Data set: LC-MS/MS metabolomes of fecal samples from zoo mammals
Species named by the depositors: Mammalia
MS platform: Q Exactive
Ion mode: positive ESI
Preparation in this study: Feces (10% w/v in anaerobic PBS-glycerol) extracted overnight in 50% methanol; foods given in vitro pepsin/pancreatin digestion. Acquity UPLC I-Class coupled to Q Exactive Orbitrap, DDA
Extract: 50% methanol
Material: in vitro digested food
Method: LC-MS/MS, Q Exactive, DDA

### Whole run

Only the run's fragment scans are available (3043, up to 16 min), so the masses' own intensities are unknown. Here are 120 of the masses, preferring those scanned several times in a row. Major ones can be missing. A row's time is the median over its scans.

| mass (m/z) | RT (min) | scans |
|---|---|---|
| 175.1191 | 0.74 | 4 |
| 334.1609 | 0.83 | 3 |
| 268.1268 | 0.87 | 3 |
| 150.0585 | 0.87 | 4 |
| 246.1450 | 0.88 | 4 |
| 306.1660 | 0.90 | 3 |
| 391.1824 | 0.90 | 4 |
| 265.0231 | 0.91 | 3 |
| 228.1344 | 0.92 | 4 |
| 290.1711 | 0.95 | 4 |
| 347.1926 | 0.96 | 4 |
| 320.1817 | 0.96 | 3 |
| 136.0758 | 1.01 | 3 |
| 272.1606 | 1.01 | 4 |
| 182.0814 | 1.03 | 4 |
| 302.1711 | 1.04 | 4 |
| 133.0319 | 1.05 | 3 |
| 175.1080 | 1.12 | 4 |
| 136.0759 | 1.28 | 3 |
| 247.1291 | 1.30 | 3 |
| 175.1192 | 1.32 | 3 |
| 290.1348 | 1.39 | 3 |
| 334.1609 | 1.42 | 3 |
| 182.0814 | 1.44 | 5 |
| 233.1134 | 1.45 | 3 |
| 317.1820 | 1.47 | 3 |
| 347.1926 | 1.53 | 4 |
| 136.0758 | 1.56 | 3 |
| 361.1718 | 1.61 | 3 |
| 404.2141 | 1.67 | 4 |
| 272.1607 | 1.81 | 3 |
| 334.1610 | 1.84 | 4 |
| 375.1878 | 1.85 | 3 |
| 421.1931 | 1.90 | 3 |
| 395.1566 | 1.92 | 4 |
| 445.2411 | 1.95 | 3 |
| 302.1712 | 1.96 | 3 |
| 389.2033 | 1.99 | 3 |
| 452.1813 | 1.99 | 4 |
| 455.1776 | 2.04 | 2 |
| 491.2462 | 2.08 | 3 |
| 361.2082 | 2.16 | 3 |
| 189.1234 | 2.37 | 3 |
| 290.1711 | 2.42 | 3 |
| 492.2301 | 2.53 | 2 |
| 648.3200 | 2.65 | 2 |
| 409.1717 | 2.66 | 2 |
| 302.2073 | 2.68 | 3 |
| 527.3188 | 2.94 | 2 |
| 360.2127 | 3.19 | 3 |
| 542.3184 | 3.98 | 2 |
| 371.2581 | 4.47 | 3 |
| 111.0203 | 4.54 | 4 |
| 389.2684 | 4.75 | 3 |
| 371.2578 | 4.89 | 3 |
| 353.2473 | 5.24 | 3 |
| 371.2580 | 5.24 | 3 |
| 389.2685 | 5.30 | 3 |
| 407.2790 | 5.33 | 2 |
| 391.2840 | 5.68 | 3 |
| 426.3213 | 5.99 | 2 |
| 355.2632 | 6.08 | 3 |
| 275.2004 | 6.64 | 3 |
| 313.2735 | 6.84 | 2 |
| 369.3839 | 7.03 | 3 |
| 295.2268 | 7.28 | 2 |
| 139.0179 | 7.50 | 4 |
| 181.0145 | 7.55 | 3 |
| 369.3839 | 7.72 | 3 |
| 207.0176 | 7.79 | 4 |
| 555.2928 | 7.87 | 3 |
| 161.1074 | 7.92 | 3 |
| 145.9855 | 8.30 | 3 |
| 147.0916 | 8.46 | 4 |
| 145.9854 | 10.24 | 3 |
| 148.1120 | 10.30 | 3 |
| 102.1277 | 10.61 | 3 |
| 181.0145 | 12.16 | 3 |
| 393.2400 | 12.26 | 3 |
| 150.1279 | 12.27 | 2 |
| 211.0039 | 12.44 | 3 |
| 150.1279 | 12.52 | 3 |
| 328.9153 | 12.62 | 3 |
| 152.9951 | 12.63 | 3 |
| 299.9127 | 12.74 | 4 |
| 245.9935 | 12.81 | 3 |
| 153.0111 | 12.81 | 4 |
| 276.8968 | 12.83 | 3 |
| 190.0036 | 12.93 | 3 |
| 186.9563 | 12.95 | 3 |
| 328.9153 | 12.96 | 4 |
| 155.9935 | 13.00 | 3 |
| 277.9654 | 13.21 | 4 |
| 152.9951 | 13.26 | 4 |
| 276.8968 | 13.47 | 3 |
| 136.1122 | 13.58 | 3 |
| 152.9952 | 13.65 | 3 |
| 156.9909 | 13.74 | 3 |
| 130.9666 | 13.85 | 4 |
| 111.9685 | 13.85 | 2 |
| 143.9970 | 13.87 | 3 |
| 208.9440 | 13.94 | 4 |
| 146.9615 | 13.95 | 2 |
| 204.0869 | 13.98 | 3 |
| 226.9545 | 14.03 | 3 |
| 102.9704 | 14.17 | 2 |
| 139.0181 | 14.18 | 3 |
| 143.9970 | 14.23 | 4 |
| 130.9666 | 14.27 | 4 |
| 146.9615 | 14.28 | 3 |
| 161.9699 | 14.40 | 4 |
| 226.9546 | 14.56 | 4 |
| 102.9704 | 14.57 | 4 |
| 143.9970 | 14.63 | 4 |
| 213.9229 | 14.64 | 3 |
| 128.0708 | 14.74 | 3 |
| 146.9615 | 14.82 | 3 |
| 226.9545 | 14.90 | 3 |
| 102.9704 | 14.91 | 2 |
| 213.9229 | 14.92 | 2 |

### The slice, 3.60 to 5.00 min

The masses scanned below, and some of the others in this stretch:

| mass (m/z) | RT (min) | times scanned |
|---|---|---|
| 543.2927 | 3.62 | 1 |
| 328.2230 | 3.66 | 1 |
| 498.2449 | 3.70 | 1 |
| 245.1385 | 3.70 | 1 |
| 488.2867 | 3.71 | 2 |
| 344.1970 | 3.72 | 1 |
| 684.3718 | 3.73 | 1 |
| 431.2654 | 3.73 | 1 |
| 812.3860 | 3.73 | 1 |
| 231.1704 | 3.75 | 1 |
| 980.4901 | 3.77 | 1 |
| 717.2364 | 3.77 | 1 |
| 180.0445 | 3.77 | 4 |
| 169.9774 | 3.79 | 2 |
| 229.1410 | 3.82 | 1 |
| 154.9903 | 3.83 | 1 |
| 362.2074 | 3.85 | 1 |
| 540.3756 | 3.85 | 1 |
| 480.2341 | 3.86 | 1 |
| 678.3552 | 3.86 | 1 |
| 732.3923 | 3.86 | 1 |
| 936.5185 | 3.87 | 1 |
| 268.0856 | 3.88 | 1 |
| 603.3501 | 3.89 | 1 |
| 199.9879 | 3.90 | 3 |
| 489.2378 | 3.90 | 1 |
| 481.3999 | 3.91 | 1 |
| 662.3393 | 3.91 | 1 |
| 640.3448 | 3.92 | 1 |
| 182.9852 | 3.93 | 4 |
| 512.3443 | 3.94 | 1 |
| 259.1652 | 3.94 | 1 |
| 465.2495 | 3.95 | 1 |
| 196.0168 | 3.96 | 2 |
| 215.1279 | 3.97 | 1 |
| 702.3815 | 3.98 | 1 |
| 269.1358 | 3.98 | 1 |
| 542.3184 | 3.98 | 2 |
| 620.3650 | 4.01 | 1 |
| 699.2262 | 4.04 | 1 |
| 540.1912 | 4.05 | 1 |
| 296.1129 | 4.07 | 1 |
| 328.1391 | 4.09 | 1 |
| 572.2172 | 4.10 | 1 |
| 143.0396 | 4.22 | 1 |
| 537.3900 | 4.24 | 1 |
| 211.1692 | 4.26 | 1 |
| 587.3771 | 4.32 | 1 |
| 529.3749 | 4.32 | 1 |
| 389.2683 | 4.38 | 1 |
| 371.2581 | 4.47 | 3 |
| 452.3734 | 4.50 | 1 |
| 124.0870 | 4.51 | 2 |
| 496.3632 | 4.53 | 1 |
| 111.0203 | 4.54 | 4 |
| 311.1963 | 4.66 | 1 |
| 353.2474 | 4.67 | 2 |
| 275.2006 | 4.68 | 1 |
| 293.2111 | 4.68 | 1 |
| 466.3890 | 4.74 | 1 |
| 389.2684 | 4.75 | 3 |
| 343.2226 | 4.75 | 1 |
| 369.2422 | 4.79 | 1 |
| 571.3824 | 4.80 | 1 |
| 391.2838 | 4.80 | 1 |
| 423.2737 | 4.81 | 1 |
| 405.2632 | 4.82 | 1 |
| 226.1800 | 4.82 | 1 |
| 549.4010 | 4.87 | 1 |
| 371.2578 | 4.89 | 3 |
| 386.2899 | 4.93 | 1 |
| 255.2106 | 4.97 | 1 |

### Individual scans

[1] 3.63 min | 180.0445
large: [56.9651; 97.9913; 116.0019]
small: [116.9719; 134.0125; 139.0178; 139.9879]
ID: Probably not a sample metabolite as such: calcium adduct ion, CaC6H10N3O+. Estimated probability 0.94.

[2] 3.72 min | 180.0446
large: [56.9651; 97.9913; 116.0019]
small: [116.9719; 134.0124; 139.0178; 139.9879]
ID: Probably not a sample metabolite as such: calcium adduct ion, CaC6H10N3O+. Estimated probability 0.94.

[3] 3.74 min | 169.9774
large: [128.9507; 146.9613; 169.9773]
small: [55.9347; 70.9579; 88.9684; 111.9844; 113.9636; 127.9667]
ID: Reads as inorganic or metal-containing ion. Estimated probability 0.80.

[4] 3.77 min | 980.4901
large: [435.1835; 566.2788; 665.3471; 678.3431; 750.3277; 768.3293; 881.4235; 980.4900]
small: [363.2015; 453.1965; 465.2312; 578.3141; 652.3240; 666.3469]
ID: Best ion formula, uncertain: C42H71N9NaO16+. Estimated probability 0.61.

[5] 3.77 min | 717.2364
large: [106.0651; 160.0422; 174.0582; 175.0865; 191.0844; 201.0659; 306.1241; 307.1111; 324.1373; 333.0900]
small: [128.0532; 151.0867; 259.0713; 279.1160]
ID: [M+H]+ of C32H40N6O9S2; a weak lead is CC1(C)SC(CN(C(=O)O)C(=O)C(NC(=O)C(NC(=O)C(N)c2ccccc2)C2NC(C(=O)O)C(C)(C)S2)c2ccccc2)NC1C(=O)O or something close to it. Estimated probability 0.51.
Peak assignments: 106.0651 C7H8N+; 128.0532 C6H10NS+; 151.0867 C8H11N2O+; 160.0422 C6H10NO2S+; 174.0582 C7H12NO2S+; 175.0865 C10H11N2O+; 191.0844 C7H15N2O2S+; 306.1241 C18H16N3O2+
Ranked candidates for C32H40N6O9S2 [M+H]+: 40% CC1(C)SC(CN(C(=O)O)C(=O)C(NC(=O)C(NC(=O)C(N)c2ccccc2)C2NC(C(=O)O)C(C)(C)S2)c2ccccc2)NC1C(=O)O; 16% CC1(C)SC(C(NC(=O)C(NC(=O)C(NC(=O)C(N)c2ccccc2)C2NC(C(=O)O)C(C)(C)S2)c2ccccc2)C(=O)O)NC1C(=O)O; 44% something else

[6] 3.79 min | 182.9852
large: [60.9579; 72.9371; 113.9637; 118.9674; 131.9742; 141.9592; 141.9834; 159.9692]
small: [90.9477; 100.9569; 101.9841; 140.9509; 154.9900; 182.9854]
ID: Reads as inorganic or metal-containing ion. Estimated probability 0.80.

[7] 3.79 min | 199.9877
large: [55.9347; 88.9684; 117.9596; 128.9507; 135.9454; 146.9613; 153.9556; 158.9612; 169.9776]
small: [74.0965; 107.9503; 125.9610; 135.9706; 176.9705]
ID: Reads as inorganic or metal-containing ion. Estimated probability 0.80.

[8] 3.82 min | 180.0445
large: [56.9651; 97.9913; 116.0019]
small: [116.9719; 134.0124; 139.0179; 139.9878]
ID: Probably not a sample metabolite as such: calcium adduct ion, CaC6H10N3O+. Estimated probability 0.94.

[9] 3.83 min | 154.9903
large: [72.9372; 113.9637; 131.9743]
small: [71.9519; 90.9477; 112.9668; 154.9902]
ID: Reads as inorganic or metal-containing ion. Estimated probability 0.80.

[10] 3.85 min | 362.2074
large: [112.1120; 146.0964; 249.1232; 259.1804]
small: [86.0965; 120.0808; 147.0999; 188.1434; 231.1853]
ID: Ion C19H28N3O4+, likely [M+H]+ of C19H27N3O4; structure open. Estimated probability 0.88.
Peak assignments: 86.0965 C5H12N+; 112.1120 C7H14N+; 120.0808 C8H10N+; 146.0964 C10H12N+; 188.1434 C13H18N+ loss of C6H10N2O4; 249.1232 C13H17N2O3+ loss of C6H11NO; 259.1804 C16H23N2O+ loss of C3H5NO3

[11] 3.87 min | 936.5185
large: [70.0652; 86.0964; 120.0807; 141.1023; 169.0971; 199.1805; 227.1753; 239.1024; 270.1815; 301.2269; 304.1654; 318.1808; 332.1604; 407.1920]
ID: Best ion formula, uncertain: C47H70N9O11+. Estimated probability 0.67.
Peak assignments: 70.0652 C4H8N+; 86.0964 C5H12N+; 120.0807 C8H10N+; 141.1023 C7H13N2O+; 169.0971 C8H13N2O2+; 199.1805 C11H23N2O+; 227.1753 C12H23N2O2+; 239.1024 C11H15N2O4+; 270.1815 C13H24N3O3+; 301.2269 C19H29N2O+; 304.1654 C16H22N3O3+; 318.1808 C17H24N3O3+; 332.1604 C17H22N3O4+

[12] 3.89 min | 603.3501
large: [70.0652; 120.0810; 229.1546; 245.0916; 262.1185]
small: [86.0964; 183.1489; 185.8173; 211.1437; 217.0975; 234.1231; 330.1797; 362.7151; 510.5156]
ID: Best ion formula, uncertain: C30H47N6O7+. Estimated probability 0.62.
Peak assignments: 70.0652 C4H8N+; 86.0964 C5H12N+; 120.0810 C8H10N+; 217.0975 C12H13N2O2+; 229.1546 C11H21N2O3+; 234.1231 C12H16N3O2+; 245.0916 C13H13N2O3+; 262.1185 C13H16N3O3+

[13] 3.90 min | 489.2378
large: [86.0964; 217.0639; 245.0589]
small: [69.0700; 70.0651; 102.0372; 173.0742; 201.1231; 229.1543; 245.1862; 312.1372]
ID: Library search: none. Tentative formulas, best first: C21H37N4O7S+ 0.39. Small ions: 86.0964 C5H12N+. Commonly read as 86.0964 (leucine or isoleucine immonium), though other structures fit.

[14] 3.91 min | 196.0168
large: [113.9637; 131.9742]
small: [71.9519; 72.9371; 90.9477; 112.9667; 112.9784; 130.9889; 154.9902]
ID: Reads as inorganic or metal-containing ion. Estimated probability 0.80.

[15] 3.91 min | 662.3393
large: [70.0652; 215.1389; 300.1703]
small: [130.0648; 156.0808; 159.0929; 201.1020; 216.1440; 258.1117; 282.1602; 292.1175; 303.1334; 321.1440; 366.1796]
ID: Best ion formula, uncertain: C32H48N5O10+. Estimated probability 0.87.
Peak assignments: 70.0652 C4H8N+; 130.0648 C9H8N+; 156.0808 C11H10N+; 201.1020 C12H13N2O+; 215.1389 C10H19N2O3+; 258.1117 C15H16NO3+; 282.1602 C17H20N3O+; 292.1175 C15H18NO5+; 300.1703 C17H22N3O2+; 303.1334 C16H19N2O4+; 321.1440 C16H21N2O5+

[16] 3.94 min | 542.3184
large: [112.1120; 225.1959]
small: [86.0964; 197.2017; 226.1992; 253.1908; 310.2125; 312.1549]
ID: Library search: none. No confident formula. Small ions: 112.1120 C7H14N+, 86.0964 C5H12N+.

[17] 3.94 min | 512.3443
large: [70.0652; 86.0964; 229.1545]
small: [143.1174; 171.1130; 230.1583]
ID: Ion formula C25H46N5O6+; adduct and structure open. Estimated probability 0.99.
Peak assignments: 70.0652 C4H8N+; 86.0964 C5H12N+; 143.1174 C7H15N2O+; 171.1130 C8H15N2O2+; 229.1545 C11H21N2O3+

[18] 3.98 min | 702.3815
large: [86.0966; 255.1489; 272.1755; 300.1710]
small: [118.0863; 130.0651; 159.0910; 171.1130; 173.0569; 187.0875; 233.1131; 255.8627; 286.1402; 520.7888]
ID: Ion C34H52N7O9+, likely [M+H]+ of C34H51N7O9; structure open. Estimated probability 0.96. Likely class: Polypeptides.
Peak assignments: 86.0966 C5H12N+; 118.0863 C5H12NO2+; 130.0651 C9H8N+; 159.0910 C10H11N2+; 171.1130 C8H15N2O2+; 173.0569 C7H5N6+; 187.0875 C11H11N2O+; 233.1131 C9H17N2O5+; 255.1489 C16H19N2O+; 272.1755 C16H22N3O+; 300.1710 C17H22N3O2+

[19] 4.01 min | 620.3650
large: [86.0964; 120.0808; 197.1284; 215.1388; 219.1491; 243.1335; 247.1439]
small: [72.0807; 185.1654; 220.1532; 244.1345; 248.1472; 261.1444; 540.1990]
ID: Ion formula C31H50N5O8+; adduct and structure open. Estimated probability 1.00.
Peak assignments: 72.0807 C4H10N+; 86.0964 C5H12N+; 120.0808 C8H10N+; 197.1284 C10H17N2O2+; 215.1388 C10H19N2O3+; 219.1491 C13H19N2O+; 243.1335 C11H19N2O4+; 247.1439 C14H19N2O2+; 261.1444 C11H21N2O5+

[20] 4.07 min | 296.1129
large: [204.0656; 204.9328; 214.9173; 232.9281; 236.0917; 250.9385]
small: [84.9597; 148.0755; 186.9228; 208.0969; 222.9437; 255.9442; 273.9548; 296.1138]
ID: Reads as inorganic or metal-containing ion. Estimated probability 0.80.

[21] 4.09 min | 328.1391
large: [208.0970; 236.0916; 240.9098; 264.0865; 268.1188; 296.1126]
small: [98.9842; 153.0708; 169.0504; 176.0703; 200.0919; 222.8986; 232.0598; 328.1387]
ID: Ion C15H22NO7+, likely [M+H]+ of C15H21NO7; structure open. Estimated probability 0.97.
Peak assignments: 153.0708 C12H9+; 176.0703 C10H10NO2+ loss of C5H12O5; 200.0919 C9H14NO4+ loss of C6H8O3; 208.0970 C11H14NO3+ loss of C4H8O4; 236.0916 C12H14NO4+ loss of C3H8O3; 264.0865 C13H14NO5+; 268.1188 C13H18NO5+ loss of C2H4O2; 296.1126 C14H18NO6+ loss of CH4O; 328.1387 C15H22NO7+ (precursor)

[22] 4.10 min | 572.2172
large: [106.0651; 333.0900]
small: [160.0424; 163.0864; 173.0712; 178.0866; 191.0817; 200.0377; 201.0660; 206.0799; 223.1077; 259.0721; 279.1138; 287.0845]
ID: Ion C27H34N5O7S+, likely [M+H]+ of C27H33N5O7S; structure open. Estimated probability 0.96.
Peak assignments: 106.0651 C7H8N+; 160.0424 C6H10NO2S+; 163.0864 C9H11N2O+; 178.0866 C10H12NO2+; 191.0817 C10H11N2O2+; 200.0377 C8H10NO3S+; 206.0799 C9H10N4O2+•; 223.1077 C11H15N2O3+; 333.0900 C16H17N2O4S+

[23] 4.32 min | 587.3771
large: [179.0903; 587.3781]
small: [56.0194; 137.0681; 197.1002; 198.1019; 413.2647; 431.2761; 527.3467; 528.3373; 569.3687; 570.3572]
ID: Ion C30H52N4NaO6+, likely [M+Na]+ of C30H52N4O6; structure open. Estimated probability 0.97.
Peak assignments: 137.0681 C5H10N2NaO+; 179.0903 C6H12N4NaO+; 197.1002 C6H14N4NaO2+; 198.1019 C12H12N3+; 413.2647 C21H37N2O6+ loss of C9H15N2Na; 431.2761 C24H40NaO5+ loss of C6H12N4O; 527.3467 C29H48N2NaO5+ loss of CH4N2O; 569.3687 C30H50N4NaO5+ loss of H2O; 587.3781 C30H52N4NaO6+ (precursor)

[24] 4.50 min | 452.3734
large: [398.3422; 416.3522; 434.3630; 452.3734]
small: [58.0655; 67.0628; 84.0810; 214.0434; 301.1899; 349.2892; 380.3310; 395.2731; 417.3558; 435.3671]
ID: Ion formula C27H50NO4+; adduct and structure open. Estimated probability 1.00.
Peak assignments: 58.0655 C3H8N+; 349.2892 C26H37+; 380.3310 C27H42N+; 398.3422 C27H44NO+ loss of 3 H2O; 416.3522 C27H46NO2+ loss of 2 H2O; 434.3630 C27H48NO3+ loss of H2O; 452.3734 C27H50NO4+ (precursor)

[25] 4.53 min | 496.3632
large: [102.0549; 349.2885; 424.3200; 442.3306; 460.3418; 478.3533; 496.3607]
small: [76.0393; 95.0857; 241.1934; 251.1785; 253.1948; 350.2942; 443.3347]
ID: Ion C28H50NO6+, likely [M+H]+ of C28H49NO6; structure open. Estimated probability 0.91. Likely class: Steroids and steroid derivatives.
Peak assignments: 76.0393 C2H6NO2+; 95.0857 C7H11+; 102.0549 C4H8NO2+; 251.1785 C19H23+; 253.1948 C19H25+; 349.2885 C26H37+; 424.3200 C28H42NO2+; 442.3306 C28H44NO3+ loss of 3 H2O; 460.3418 C28H46NO4+ loss of 2 H2O; 478.3533 C28H48NO5+ loss of H2O; 496.3607 C28H50NO6+ (precursor)

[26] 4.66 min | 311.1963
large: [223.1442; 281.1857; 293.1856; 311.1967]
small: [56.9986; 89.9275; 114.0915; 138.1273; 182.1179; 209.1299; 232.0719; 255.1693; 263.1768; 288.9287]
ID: Ion C16H27N2O4+, likely [M+H]+ of C16H26N2O4; structure open. Estimated probability 0.88.
Peak assignments: 114.0915 C6H12NO+ loss of C10H15NO3; 138.1273 C9H16N+ loss of C7H11NO4; 182.1179 C10H16NO2+ loss of C6H11NO2; 223.1442 C12H19N2O2+ loss of C4H8O2; 281.1857 C15H25N2O3+ loss of CH2O; 293.1856 C16H25N2O3+ loss of H2O; 311.1967 C16H27N2O4+ (precursor)

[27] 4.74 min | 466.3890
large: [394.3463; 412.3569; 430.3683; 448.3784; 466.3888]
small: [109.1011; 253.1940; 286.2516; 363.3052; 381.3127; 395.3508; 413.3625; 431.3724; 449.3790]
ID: Ion C28H52NO4+, likely [M+H]+ of C28H51NO4; structure open. Estimated probability 0.98.
Peak assignments: 363.3052 C27H39+; 394.3463 C28H44N+; 412.3569 C28H46NO+ loss of 3 H2O; 430.3683 C28H48NO2+ loss of 2 H2O; 448.3784 C28H50NO3+ loss of H2O; 466.3888 C28H52NO4+ (precursor)

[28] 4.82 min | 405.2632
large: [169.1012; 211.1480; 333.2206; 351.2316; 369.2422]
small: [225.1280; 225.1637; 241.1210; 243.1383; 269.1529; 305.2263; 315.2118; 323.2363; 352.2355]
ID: Ion C24H37O5+, likely [M+H]+ of C24H36O5; structure open. Estimated probability 0.82. Likely class: Steroids and steroid derivatives.
Peak assignments: 169.1012 C13H13+; 211.1480 C16H19+ loss of C8H18O5; 225.1637 C17H21+ loss of C7H16O5; 243.1383 C16H19O2+ loss of C8H18O3; 305.2263 C23H29+; 323.2363 C23H31O+; 333.2206 C24H29O+; 351.2316 C24H31O2+ loss of 3 H2O; 369.2422 C24H33O3+ loss of 2 H2O
Ranked candidates for C24H36O5 [M+H]+: 8% 7beta-hydroxy-3,12-dioxo-5beta-cholan-24-oate, CC(CCC(=O)O)C1CCC2C3C(O)CC4CC(=O)CCC4(C)C3CC(=O)C12C; 8% CC(CCC(=O)O)C1CC(=O)C2=C3CCC4CC(O)CCC4(C)C3CC(O)C21C; 84% something else

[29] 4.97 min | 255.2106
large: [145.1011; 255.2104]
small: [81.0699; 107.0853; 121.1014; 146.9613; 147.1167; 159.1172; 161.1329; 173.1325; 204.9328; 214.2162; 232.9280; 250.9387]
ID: Ion formula C19H27+; adduct and structure open. Estimated probability 1.00.
Peak assignments: 81.0699 C6H9+ loss of C13H18; 107.0853 C8H11+ loss of C11H16; 121.1014 C9H13+ loss of C10H14; 145.1011 C11H13+ loss of C8H14; 147.1167 C11H15+ loss of C8H12; 159.1172 C12H15+ loss of C7H12; 161.1329 C12H17+ loss of C7H10; 173.1325 C13H17+ loss of C6H10; 255.2104 C19H27+ (precursor)
Ranked candidates for C19H30O2 [M+H-2H2O]+: 7% CC12C=CCC1C1C(O)CC3CC(O)CCC3(C)C1CC2; 5% CC12C=CC3C(CCC4CC(O)CCC43C)C1CCC2O; 3% Cetadiol, CC12CCC3C(CC=C4CC(O)CCC43C)C1CC(O)C2; 85% something else

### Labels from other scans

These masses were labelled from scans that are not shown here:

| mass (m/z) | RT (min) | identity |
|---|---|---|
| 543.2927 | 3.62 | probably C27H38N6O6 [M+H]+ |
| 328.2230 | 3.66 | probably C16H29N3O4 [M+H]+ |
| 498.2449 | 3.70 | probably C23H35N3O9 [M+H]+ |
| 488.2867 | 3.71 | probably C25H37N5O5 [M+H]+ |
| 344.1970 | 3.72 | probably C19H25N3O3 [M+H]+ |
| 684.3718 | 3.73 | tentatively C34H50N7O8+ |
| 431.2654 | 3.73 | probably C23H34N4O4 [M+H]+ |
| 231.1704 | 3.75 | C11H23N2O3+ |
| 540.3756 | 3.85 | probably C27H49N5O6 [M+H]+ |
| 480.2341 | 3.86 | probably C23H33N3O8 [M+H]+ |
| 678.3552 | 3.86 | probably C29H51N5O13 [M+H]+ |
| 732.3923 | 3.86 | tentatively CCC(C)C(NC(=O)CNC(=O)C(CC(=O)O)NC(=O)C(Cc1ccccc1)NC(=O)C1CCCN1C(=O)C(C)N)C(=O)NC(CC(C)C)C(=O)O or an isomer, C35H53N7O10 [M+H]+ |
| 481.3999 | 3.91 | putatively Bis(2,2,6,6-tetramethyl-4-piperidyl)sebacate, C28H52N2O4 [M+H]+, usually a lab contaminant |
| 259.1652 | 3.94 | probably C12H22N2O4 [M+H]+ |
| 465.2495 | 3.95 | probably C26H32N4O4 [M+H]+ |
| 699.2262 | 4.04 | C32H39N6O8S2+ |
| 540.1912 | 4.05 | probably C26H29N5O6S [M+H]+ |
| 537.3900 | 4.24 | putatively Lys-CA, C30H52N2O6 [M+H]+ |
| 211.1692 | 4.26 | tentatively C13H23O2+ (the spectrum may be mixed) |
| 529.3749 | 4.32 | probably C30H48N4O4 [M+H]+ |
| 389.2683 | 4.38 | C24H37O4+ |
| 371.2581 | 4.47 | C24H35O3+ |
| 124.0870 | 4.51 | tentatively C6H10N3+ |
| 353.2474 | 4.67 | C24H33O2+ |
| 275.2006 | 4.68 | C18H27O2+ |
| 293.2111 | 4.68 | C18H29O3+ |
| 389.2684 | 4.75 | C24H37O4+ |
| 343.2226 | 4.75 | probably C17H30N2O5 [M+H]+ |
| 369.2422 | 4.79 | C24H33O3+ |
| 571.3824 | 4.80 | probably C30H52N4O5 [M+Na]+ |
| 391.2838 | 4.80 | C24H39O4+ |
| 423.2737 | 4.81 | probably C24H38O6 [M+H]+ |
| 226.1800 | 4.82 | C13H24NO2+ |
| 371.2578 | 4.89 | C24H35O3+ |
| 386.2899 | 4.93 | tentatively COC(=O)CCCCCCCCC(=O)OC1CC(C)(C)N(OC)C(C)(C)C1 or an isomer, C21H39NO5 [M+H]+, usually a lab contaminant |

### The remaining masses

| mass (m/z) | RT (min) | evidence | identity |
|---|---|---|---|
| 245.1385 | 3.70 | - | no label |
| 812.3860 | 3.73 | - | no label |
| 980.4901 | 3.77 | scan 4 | tentatively C42H71N9NaO16+ |
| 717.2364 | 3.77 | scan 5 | tentatively CC1(C)SC(CN(C(=O)O)C(=O)C(NC(=O)C(NC(=O)C(N)c2ccccc2)C2NC(C(=O)O)C(C)(C)S2)c2ccccc2)NC1C(=O)O or an isomer, C32H40N6O9S2 [M+H]+ |
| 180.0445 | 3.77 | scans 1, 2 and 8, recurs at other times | probably a calcium adduct ion (perhaps background, or a peak's tail) |
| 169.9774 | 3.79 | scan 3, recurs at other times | probably an inorganic or metal-containing ion (perhaps background, or a peak's tail) |
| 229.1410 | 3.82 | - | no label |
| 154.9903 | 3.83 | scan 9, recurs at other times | probably an inorganic or metal-containing ion (perhaps background, or a peak's tail) |
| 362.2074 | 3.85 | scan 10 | probably C19H27N3O4 [M+H]+ |
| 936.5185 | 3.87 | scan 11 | tentatively C47H70N9O11+ |
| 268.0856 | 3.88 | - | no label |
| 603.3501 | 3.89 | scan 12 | tentatively C30H47N6O7+ |
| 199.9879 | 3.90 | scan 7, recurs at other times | probably an inorganic or metal-containing ion (perhaps background, or a peak's tail) |
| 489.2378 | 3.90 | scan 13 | no label |
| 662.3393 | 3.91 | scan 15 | tentatively C32H48N5O10+ |
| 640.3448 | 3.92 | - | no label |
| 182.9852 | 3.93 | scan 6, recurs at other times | probably an inorganic or metal-containing ion (perhaps background, or a peak's tail) |
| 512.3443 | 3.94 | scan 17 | C25H46N5O6+ |
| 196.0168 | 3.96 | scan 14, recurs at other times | probably an inorganic or metal-containing ion (perhaps background, or a peak's tail) |
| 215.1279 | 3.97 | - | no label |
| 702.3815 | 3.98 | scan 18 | probably C34H51N7O9 [M+H]+ |
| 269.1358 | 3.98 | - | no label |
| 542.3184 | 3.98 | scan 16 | no label |
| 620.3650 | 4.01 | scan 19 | C31H50N5O8+ |
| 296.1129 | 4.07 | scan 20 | probably an inorganic or metal-containing ion |
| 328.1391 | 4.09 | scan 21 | probably C15H21NO7 [M+H]+ |
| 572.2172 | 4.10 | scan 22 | probably C27H33N5O7S [M+H]+ |
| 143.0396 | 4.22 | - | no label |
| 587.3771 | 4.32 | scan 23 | probably C30H52N4O6 [M+Na]+ |
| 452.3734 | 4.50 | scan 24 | C27H50NO4+ |
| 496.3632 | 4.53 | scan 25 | probably C28H49NO6 [M+H]+ |
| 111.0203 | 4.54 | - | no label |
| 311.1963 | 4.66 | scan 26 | probably C16H26N2O4 [M+H]+ |
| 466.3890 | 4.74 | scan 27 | probably C28H51NO4 [M+H]+ |
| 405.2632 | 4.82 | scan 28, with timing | probably [M+H-H2O]+ of the molecule that gives 423.2737 (C24H38O6) |
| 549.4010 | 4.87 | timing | probably [M+H]+ of the molecule that gives 571.3824 (C30H52N4O5) |
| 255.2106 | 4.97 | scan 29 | C19H27+ |

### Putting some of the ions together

- At 4.80 min, 2 masses probably come from one molecule, C30H52N4O5: 571.3824 [M+Na]+ and 549.4010 [M+H]+.
- At 4.81 min, 2 masses probably come from one molecule, C24H38O6: 423.2737 [M+H]+ and 405.2632 [M+H-H2O]+.